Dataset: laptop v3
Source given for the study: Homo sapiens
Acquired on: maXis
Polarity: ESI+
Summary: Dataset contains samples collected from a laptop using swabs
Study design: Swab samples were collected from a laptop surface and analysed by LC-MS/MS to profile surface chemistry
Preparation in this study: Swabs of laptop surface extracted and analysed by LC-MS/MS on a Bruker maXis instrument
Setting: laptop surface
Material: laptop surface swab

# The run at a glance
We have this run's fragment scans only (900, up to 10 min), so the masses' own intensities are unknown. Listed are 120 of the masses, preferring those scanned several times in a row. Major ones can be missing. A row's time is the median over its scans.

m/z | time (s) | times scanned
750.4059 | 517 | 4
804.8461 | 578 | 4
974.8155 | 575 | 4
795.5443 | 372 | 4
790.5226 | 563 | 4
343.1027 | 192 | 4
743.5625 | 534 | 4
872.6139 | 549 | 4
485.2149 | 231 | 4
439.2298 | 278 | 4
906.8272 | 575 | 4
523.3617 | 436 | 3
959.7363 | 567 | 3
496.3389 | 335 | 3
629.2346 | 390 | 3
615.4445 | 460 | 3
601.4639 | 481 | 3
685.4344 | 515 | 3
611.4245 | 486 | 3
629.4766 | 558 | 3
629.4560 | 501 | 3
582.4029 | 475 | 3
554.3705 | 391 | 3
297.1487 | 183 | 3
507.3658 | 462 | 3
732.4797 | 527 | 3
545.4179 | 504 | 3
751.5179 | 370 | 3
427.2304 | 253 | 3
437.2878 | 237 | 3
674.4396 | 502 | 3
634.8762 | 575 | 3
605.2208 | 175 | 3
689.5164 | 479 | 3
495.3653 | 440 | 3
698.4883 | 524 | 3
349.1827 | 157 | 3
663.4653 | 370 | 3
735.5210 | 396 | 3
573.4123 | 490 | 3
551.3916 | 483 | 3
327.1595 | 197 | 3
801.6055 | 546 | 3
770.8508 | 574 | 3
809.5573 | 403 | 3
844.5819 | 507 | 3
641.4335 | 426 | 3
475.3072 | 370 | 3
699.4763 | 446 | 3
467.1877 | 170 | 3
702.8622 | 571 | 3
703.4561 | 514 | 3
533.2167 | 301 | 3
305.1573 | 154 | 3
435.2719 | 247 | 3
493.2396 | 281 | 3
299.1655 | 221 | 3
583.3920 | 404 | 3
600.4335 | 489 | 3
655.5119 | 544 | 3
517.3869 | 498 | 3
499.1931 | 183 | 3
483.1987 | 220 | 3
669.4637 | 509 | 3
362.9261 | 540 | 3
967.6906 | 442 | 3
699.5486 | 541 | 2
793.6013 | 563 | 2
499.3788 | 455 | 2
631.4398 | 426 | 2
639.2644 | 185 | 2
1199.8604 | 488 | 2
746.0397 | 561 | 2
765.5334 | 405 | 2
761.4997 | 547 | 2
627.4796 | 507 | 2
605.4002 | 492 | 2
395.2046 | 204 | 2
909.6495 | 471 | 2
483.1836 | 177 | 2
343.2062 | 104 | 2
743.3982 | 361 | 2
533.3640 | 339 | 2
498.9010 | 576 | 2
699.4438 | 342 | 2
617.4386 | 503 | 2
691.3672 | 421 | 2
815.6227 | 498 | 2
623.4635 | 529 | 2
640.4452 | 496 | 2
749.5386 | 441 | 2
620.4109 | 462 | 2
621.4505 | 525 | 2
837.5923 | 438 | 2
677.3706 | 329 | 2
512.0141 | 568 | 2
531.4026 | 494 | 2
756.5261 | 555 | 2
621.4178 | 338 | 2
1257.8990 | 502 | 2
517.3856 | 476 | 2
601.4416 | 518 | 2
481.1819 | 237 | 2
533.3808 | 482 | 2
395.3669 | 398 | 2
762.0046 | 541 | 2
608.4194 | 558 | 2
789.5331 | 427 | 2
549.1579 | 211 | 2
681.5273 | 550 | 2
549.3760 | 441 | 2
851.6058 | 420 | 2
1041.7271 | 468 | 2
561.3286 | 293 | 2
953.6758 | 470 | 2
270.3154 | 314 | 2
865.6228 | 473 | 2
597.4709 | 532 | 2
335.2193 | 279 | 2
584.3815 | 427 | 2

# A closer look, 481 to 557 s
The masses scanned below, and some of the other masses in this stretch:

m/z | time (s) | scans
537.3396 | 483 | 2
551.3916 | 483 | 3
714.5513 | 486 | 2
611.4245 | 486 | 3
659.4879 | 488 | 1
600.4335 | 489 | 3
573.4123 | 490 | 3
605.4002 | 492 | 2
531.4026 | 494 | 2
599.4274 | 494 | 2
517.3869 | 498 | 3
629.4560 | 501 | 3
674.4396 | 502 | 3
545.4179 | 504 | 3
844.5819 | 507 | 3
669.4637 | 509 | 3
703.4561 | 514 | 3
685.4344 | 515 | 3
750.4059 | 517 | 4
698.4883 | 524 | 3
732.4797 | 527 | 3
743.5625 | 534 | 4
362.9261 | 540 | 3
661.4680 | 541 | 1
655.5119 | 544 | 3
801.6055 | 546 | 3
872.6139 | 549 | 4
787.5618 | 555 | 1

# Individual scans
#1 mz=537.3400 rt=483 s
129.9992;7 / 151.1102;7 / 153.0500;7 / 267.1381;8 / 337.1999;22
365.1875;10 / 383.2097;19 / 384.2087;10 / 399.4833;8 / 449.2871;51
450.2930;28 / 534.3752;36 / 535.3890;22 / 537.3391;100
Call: [M+Na]+ of C28H50O8; best candidate, uncertain: Butyryl trihexyl citrate, CCCCCCOC(=O)CC(CC(=O)OCCCCCC)(OC(=O)CCC)C(=O)OCCCCCC.

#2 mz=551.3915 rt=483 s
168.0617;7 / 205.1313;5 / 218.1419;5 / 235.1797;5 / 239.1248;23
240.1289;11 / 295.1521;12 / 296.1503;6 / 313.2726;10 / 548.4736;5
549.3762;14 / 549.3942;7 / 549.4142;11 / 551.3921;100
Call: Not annotated.

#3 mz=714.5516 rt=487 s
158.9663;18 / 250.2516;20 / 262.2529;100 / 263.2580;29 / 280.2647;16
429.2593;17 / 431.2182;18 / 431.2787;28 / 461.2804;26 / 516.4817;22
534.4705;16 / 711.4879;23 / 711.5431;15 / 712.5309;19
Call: Tentative composition C40H76NO9+.

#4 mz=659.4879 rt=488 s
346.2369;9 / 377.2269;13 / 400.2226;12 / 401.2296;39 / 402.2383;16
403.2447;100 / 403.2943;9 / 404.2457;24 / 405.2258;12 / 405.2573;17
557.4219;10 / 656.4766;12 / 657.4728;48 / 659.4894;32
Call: Tentative composition C40H67O7+.

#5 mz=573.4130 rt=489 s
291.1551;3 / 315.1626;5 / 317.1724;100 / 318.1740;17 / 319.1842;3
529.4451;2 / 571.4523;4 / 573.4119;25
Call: C33H58NaO6+; most likely C33H58O6 as [M+Na]+. No structure assigned.
Peak formulas, by exact mass:
- 573.4119 C33H58NaO6+ precursor
- 317.1724 C17H26NaO4+

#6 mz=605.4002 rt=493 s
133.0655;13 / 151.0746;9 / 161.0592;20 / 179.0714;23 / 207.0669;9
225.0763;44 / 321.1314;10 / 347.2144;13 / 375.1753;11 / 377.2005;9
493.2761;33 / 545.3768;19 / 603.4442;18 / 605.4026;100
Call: Precursor loses C2H4O2 to 545.3768.

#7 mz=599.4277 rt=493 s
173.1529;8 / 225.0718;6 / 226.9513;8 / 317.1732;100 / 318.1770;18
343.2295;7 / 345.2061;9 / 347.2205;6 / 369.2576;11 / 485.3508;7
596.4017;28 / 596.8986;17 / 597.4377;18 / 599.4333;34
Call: Tentative composition C35H60NaO6+. This scan alone may not settle the call.
Peak formulas, by exact mass:
- 599.4333 C35H60NaO6+ precursor
- 345.2061 C21H29O4+
- 225.0718 C9H14NaO5+
- 173.1529 C10H21O2+

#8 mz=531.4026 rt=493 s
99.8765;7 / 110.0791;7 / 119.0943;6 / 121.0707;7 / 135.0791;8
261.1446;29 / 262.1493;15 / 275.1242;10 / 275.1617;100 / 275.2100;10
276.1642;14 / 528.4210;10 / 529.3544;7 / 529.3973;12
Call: Tentative composition C33H55O5+. This scan alone may not settle the call.

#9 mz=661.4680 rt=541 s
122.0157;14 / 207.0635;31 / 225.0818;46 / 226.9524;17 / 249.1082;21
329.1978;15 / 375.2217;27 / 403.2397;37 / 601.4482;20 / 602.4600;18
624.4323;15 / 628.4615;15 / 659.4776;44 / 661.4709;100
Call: Precursor loses C2H4O2 to 601.4482.

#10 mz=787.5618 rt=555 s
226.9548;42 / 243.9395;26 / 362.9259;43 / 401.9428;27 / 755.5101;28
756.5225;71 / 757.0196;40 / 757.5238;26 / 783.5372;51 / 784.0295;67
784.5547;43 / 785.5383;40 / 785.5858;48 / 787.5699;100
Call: Precursor loses CH5N to 756.5225.

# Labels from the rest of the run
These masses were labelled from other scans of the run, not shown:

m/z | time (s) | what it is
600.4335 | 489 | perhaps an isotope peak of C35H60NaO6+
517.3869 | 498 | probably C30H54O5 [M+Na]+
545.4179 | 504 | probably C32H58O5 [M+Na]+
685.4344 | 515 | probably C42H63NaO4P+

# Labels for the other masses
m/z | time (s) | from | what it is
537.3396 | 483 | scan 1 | tentatively Butyryl trihexyl citrate, C28H50O8 [M+Na]+, usually a lab contaminant
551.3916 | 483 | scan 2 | unknown
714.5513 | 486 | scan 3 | tentatively C40H76NO9+
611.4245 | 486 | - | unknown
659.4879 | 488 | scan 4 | tentatively C40H67O7+
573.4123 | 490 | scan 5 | probably C33H58O6 [M+Na]+
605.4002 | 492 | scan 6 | unknown
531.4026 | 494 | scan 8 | tentatively C33H55O5+
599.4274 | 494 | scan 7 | tentatively C35H60NaO6+
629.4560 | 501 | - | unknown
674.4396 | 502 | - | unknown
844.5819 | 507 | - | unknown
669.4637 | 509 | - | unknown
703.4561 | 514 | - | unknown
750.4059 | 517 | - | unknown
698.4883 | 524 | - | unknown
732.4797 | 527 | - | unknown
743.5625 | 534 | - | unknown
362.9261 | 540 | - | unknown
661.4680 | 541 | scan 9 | unknown
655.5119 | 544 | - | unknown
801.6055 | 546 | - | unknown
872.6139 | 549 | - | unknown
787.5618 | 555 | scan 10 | unknown